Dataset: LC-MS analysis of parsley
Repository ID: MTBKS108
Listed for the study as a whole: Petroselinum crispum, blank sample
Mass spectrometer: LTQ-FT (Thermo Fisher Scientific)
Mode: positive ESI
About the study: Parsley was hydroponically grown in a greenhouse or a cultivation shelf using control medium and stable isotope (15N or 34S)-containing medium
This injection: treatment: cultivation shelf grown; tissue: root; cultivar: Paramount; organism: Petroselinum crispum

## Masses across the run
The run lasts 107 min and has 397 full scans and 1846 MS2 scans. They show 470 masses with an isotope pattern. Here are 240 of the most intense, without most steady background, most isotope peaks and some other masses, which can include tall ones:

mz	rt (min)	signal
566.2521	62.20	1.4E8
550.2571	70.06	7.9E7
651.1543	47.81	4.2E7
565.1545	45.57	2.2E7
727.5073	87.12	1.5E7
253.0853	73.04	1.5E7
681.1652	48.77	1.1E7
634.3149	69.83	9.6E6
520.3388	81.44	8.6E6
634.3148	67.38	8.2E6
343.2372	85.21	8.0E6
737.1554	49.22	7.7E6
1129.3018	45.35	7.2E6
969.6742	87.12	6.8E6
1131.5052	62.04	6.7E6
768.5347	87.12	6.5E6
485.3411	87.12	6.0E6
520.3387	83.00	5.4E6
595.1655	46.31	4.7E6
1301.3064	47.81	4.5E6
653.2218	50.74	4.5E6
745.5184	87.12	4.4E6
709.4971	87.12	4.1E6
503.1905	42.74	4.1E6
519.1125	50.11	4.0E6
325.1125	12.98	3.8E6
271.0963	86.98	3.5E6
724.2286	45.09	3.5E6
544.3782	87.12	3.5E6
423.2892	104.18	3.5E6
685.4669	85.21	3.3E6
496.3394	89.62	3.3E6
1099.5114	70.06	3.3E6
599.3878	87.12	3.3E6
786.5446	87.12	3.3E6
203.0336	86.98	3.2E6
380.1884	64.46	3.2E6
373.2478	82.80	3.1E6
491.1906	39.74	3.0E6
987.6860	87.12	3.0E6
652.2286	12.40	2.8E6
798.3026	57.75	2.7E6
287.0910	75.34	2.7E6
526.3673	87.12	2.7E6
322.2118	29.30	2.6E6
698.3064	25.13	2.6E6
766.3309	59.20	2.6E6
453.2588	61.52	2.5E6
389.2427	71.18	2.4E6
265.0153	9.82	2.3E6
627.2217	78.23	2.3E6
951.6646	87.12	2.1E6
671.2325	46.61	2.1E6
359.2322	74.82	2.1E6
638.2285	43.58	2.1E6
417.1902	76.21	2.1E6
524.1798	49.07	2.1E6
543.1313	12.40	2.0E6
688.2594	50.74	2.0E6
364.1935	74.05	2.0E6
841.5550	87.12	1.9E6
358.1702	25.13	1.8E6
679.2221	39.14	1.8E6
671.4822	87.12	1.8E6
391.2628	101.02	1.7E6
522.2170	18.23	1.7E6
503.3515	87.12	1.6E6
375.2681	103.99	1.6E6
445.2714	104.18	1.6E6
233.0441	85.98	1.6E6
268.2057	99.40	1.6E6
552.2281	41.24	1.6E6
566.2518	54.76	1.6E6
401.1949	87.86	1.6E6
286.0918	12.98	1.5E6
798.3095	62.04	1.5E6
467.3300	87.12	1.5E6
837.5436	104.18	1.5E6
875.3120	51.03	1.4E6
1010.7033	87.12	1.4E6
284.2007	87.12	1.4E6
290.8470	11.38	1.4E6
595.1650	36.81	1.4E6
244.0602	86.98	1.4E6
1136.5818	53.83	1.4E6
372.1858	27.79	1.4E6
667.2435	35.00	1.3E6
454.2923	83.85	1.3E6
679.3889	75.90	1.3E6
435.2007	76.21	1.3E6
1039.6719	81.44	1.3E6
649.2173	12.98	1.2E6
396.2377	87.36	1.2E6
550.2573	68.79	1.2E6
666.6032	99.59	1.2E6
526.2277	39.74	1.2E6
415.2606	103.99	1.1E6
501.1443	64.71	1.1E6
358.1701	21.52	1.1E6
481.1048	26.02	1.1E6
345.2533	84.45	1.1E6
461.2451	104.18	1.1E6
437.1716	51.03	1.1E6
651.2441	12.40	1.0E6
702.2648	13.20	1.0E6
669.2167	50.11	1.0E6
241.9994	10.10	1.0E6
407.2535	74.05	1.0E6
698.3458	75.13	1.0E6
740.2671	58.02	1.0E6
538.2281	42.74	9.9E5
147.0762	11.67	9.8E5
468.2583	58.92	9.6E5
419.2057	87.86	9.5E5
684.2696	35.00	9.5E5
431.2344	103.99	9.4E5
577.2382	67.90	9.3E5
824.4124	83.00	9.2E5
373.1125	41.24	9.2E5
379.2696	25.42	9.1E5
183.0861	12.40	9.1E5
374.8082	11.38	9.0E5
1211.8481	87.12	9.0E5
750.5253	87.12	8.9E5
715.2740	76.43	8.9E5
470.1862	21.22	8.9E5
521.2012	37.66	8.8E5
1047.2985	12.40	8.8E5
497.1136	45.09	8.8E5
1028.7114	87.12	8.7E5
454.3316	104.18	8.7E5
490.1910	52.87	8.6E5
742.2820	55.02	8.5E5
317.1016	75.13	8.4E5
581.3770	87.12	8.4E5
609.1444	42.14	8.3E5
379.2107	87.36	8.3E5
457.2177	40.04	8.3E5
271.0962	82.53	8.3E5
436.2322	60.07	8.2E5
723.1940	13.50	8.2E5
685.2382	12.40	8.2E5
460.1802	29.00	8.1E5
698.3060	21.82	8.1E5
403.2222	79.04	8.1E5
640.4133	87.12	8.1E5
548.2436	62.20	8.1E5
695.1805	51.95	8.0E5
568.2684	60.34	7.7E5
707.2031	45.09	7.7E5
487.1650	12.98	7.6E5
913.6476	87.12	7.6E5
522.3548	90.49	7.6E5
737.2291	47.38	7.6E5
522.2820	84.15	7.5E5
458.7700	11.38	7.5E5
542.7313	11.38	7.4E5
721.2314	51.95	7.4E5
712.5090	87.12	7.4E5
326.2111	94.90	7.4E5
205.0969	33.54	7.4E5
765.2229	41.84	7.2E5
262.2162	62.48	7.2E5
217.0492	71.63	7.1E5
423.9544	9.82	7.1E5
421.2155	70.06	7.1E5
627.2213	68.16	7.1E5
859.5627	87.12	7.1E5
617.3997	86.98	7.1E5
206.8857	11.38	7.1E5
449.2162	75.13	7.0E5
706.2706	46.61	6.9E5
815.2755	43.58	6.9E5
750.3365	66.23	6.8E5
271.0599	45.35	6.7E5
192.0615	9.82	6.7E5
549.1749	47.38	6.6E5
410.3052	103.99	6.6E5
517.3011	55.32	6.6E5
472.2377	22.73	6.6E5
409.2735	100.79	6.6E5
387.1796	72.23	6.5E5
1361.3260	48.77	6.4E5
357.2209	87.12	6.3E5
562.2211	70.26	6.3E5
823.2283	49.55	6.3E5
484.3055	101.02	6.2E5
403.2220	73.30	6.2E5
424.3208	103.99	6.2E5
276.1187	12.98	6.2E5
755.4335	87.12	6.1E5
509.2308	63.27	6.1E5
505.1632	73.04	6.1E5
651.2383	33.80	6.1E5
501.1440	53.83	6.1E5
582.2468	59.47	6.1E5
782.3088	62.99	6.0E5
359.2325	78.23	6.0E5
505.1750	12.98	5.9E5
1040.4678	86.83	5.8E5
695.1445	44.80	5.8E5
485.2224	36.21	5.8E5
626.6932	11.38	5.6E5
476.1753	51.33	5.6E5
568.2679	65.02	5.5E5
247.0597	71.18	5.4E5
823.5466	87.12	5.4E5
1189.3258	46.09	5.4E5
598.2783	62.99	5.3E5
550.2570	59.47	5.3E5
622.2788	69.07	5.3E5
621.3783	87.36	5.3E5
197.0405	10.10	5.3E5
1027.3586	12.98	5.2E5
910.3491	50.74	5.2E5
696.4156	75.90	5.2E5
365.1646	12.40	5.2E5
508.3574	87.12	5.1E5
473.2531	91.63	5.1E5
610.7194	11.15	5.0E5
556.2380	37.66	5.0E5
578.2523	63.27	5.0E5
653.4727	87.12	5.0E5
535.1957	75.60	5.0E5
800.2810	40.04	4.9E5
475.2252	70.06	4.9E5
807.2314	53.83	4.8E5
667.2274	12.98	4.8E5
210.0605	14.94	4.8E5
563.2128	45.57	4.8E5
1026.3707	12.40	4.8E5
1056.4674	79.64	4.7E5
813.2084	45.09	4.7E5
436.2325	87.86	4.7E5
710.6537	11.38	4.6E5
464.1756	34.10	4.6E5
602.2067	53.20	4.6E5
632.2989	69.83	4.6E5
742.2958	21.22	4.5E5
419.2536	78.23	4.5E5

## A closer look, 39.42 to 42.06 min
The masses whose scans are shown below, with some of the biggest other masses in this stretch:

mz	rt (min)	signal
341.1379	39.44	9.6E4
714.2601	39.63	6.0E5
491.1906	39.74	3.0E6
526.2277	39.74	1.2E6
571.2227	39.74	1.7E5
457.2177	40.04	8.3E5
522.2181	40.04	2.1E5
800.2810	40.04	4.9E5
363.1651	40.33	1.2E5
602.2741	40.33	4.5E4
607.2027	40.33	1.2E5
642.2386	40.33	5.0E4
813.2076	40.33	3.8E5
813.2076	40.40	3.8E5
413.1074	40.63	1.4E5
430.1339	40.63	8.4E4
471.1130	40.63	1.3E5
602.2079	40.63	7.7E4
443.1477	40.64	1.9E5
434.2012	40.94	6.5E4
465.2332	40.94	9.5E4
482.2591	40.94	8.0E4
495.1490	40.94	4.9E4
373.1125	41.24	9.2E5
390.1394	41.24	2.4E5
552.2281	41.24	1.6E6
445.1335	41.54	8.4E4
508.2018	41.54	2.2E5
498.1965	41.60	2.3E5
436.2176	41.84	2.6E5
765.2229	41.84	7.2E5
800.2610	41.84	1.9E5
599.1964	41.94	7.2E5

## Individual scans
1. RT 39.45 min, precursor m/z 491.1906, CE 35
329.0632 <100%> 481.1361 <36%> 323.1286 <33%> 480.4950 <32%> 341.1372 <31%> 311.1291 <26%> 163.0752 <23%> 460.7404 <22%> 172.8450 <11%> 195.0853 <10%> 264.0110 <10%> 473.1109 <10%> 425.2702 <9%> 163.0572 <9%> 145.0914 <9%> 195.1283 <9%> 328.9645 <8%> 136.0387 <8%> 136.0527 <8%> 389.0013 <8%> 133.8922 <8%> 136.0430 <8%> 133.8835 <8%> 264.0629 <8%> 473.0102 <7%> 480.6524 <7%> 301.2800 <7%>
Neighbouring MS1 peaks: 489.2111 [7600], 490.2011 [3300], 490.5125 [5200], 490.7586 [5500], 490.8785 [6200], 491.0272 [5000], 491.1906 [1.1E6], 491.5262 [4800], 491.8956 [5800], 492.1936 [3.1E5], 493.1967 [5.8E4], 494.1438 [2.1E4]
Composition C25H31O10+; not identified further. A better scan would help confirm this.

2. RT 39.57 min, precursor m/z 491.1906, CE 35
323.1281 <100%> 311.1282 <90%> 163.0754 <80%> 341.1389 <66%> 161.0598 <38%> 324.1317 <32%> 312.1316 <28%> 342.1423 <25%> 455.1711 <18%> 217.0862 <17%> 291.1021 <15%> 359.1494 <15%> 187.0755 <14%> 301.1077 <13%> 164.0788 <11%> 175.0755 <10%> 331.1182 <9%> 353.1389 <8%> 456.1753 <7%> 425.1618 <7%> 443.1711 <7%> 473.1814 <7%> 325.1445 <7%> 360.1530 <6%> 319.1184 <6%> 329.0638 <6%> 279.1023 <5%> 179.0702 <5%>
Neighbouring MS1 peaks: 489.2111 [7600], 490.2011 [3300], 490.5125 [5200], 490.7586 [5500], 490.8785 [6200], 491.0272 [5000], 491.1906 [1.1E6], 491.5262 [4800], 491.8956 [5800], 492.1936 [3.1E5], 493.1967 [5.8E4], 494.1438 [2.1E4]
Likely formula C25H30O10 ([M+H]+, ion C25H31O10+).

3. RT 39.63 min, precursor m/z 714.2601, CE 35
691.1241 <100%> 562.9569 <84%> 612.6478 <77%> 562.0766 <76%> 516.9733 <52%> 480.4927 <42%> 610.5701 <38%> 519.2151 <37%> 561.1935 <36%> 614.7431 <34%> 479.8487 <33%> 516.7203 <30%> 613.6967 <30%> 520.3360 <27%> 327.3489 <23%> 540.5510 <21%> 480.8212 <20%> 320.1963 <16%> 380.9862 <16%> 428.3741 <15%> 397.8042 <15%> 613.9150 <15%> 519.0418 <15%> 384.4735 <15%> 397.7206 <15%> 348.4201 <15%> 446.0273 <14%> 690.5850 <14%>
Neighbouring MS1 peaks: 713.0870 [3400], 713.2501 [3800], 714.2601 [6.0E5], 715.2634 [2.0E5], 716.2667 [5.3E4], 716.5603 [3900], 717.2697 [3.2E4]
Tentative composition C32H44NO17+. Much of the strong signal is not assigned to this ion.

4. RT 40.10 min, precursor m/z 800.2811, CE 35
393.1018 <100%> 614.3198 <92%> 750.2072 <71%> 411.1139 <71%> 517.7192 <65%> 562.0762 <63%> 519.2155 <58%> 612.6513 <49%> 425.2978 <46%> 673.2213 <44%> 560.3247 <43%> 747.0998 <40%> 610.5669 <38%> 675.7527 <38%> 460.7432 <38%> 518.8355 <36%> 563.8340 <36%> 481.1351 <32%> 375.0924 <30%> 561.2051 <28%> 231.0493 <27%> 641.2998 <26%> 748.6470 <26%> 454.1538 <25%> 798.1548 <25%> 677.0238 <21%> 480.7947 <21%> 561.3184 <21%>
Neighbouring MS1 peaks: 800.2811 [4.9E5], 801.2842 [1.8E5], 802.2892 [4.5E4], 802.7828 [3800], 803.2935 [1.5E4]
Tentative composition C32H50NO22+. Much of the strong signal is not assigned to this ion.

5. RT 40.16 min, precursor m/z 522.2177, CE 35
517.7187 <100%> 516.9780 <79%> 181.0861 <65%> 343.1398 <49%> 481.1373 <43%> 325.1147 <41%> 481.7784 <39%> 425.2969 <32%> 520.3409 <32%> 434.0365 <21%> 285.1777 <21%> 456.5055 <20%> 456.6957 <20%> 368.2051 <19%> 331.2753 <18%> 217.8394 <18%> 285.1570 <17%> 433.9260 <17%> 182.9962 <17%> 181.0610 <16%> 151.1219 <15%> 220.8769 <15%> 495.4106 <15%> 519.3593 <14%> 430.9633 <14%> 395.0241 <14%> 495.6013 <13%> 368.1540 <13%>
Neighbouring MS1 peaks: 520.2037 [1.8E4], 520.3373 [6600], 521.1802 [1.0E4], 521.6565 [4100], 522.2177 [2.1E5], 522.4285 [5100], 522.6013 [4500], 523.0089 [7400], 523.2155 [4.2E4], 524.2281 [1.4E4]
Tentative composition C22H36NO13+. Much of the strong signal is not assigned to this ion.

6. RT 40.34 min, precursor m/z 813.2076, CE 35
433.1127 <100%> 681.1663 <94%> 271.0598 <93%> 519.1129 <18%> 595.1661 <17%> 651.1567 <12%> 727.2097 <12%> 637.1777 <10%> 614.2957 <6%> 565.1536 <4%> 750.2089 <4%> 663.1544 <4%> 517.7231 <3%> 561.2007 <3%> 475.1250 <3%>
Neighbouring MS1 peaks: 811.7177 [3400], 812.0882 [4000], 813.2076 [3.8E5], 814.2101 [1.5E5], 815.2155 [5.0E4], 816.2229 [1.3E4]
Likely formula C35H40O22 ([M+H]+, ion C35H41O22+).

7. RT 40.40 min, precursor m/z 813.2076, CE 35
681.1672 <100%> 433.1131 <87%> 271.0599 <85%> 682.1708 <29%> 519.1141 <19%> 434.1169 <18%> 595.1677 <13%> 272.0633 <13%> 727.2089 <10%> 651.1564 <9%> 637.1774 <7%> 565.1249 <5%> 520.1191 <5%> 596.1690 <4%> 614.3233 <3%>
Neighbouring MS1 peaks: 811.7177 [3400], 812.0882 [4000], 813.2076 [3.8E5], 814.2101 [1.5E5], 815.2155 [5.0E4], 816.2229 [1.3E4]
Fragment formulas: 727.2089 C32H39O19+, 681.1672 C30H33O18+, 595.1677 C27H31O15+, 519.1141 C24H23O13+, 433.1131 C21H21O10+, 271.0599 C15H11O5+. Likely formula C35H40O22 ([M+H]+, ion C35H41O22+).

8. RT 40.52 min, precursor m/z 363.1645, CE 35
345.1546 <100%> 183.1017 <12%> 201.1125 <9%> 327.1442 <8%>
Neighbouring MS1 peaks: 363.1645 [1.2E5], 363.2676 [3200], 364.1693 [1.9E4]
Tentative composition C16H27O9+.

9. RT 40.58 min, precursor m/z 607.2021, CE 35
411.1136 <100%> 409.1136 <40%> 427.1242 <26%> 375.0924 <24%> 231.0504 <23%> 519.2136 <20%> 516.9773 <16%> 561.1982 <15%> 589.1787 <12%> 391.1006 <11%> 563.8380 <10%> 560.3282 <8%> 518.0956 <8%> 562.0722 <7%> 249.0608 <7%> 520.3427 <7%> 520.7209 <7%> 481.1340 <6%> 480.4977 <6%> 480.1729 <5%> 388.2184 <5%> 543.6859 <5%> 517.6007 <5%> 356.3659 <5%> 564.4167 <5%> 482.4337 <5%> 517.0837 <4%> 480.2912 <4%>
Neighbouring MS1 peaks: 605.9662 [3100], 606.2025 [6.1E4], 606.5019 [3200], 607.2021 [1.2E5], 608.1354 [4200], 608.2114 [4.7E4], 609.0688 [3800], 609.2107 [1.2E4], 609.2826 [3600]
Assigned product ions: 411.1136 C15H23O13+, 409.1136 C19H21O10+. Tentative composition C29H35O14+.

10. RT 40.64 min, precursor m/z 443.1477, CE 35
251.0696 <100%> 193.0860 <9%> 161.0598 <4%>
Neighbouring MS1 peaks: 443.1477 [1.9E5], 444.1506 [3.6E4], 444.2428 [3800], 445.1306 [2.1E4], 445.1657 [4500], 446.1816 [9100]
Candidate ion formulas, none certain: C19H27N2O8S+, score 0.70. Top candidate: [M+H]+ of C19H26N2O8S.

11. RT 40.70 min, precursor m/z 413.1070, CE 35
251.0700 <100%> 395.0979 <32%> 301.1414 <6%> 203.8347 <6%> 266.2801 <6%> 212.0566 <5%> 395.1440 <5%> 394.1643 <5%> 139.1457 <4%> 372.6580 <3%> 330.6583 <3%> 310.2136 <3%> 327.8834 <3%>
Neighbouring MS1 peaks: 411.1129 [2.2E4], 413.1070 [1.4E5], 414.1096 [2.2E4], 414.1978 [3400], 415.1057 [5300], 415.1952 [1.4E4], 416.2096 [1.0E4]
Candidate ion formulas, none certain: C17H18N4NaO7+, score 0.10; C13H22ClN4O9+, score 0.08. Mass differences fit H2O to 395.0979.

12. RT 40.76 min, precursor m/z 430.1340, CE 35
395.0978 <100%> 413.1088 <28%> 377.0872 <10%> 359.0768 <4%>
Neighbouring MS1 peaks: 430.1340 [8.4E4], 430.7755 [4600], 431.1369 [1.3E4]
Fragments: 413.1088 C18H21O11+, 395.0978 C18H19O10+, 377.0872 C18H17O9+. Ion C18H24NO11+; neutral C18H20O11, RDBE 9; structure open.

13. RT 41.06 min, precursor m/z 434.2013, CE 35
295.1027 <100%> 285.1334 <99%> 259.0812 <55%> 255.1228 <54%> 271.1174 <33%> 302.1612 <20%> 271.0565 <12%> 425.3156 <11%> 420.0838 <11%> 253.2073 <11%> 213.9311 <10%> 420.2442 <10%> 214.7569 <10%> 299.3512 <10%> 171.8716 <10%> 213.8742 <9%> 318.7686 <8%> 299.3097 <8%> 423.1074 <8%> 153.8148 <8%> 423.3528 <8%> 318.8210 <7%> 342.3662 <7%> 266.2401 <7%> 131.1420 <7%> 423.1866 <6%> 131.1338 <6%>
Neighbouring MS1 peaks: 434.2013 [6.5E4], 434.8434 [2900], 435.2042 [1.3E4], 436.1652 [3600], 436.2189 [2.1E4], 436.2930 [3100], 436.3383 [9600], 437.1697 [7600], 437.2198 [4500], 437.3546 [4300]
Assigned product ions: 295.1027 C11H19O9+, 285.1334 C14H21O6+, 259.0812 C11H15O7+, 255.1228 C13H19O5+. Tentative composition C19H32NO10+.

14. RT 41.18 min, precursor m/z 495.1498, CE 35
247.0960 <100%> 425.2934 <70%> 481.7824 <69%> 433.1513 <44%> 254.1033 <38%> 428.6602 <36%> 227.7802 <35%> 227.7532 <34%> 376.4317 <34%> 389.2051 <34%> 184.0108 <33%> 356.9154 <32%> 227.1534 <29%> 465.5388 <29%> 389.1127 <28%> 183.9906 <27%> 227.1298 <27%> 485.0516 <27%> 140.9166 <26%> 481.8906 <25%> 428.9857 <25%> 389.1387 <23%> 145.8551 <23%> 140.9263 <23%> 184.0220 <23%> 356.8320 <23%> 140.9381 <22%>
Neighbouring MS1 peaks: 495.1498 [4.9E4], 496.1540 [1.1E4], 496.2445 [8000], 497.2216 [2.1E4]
Tentative composition C23H27O12+. Much of the strong signal is not assigned to this ion.

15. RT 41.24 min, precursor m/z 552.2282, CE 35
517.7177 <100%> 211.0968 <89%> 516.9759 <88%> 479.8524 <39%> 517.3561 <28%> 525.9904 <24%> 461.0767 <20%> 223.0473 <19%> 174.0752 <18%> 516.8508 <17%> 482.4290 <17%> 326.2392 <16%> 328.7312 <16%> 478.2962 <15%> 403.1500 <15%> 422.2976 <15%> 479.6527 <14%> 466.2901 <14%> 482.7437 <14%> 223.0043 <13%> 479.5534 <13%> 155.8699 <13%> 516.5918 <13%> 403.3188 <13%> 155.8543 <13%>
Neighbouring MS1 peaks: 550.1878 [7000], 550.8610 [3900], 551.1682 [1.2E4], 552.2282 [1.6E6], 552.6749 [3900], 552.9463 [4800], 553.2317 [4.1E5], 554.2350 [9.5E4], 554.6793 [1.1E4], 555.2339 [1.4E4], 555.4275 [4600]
Peaks explained: 211.0968 C11H15O4+, 174.0752 C7H12NO4+. Tentative composition C23H38NO14+. Much of the strong signal is not assigned to this ion.

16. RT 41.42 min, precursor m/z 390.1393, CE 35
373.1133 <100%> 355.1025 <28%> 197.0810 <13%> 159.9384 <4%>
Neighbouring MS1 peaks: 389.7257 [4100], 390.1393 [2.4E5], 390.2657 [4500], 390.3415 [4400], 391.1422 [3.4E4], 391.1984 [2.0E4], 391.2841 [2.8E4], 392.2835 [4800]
Candidate ion formulas, none certain: C16H24NO10+, score 0.77. Top candidate: [M+NH4]+ of C16H20O10. Under C16H24NO10+: fragment formulas: 373.1133 C16H21O10+, 355.1025 C16H19O9+, 197.0810 C10H13O4+. Mass differences fit NH3 to 373.1133, H2O + NH3 to 355.1025.

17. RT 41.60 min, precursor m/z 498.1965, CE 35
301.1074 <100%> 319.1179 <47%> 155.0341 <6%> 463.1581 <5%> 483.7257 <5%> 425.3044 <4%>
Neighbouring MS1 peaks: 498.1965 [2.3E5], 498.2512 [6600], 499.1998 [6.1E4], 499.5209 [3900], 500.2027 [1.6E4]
Likely formula C23H28O11 ([M+NH4]+, ion C23H32NO11+).

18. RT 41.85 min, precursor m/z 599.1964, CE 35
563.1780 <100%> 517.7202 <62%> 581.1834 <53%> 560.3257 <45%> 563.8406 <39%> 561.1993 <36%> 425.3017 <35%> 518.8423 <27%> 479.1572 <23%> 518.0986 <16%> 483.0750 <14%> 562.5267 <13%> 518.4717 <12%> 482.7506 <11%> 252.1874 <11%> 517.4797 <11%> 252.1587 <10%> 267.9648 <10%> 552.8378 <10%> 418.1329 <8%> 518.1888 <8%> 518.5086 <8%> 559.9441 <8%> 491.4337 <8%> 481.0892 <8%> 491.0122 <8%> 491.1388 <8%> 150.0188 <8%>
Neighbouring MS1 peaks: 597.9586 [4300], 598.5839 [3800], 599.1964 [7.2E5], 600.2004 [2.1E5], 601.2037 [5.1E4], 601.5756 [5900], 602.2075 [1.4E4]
Tentative composition C27H35O15+. Much of the strong signal is not assigned to this ion.

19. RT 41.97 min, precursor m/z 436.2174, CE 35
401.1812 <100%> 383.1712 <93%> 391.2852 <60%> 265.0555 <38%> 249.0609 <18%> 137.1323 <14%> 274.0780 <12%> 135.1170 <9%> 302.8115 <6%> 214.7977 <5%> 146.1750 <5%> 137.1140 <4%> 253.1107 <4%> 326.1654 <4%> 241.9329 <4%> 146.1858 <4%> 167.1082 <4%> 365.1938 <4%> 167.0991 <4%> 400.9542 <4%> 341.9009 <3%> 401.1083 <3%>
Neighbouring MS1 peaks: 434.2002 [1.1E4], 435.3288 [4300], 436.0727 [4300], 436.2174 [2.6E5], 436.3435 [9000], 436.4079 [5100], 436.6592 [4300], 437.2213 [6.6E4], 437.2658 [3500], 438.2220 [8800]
Mass differences fit H2O + NH3 to 401.1812.

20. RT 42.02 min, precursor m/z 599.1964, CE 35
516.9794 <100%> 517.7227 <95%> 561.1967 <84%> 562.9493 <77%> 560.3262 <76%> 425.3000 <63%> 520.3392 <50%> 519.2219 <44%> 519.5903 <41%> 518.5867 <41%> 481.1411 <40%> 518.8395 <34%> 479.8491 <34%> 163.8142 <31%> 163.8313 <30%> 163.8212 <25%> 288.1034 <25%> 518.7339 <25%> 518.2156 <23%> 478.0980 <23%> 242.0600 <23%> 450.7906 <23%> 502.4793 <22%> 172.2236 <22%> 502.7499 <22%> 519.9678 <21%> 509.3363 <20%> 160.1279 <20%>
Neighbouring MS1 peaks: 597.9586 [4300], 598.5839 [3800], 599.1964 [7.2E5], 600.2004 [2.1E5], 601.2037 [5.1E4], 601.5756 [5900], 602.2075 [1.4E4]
Tentative composition C27H35O15+. A better scan would help confirm this. Much of the strong signal is not assigned to this ion.

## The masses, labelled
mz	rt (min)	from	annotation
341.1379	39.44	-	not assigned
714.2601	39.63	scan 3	tentatively C32H44NO17+ (the spectrum may be mixed)
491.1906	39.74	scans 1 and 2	probably C25H30O10 [M+H]+
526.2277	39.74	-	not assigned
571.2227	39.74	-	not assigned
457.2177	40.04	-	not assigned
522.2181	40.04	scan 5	tentatively C22H36NO13+ (the spectrum may be mixed)
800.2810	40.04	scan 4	tentatively C32H50NO22+ (the spectrum may be mixed)
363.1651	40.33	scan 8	tentatively C16H27O9+
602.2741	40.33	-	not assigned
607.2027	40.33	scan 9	tentatively C29H35O14+
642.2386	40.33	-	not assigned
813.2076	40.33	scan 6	probably C35H40O22 [M+H]+
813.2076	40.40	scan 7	probably C35H40O22 [M+H]+
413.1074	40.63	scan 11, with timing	probably an in-source fragment of the molecule that gives 430.1339 (C18H24NO11+)
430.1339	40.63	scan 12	C18H24NO11+
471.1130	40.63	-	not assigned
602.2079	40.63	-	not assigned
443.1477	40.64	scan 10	not assigned
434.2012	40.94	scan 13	tentatively C19H32NO10+
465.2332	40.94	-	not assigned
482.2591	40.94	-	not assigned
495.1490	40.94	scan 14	tentatively C23H27O12+ (the spectrum may be mixed)
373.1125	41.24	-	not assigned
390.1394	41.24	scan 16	not assigned
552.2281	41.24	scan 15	tentatively C23H38NO14+ (the spectrum may be mixed)
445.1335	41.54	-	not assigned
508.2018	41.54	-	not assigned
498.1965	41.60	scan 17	probably C23H28O11 [M+NH4]+
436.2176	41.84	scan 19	not assigned
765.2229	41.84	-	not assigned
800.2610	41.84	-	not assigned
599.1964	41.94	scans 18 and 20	tentatively C27H35O15+ (the spectrum may be mixed)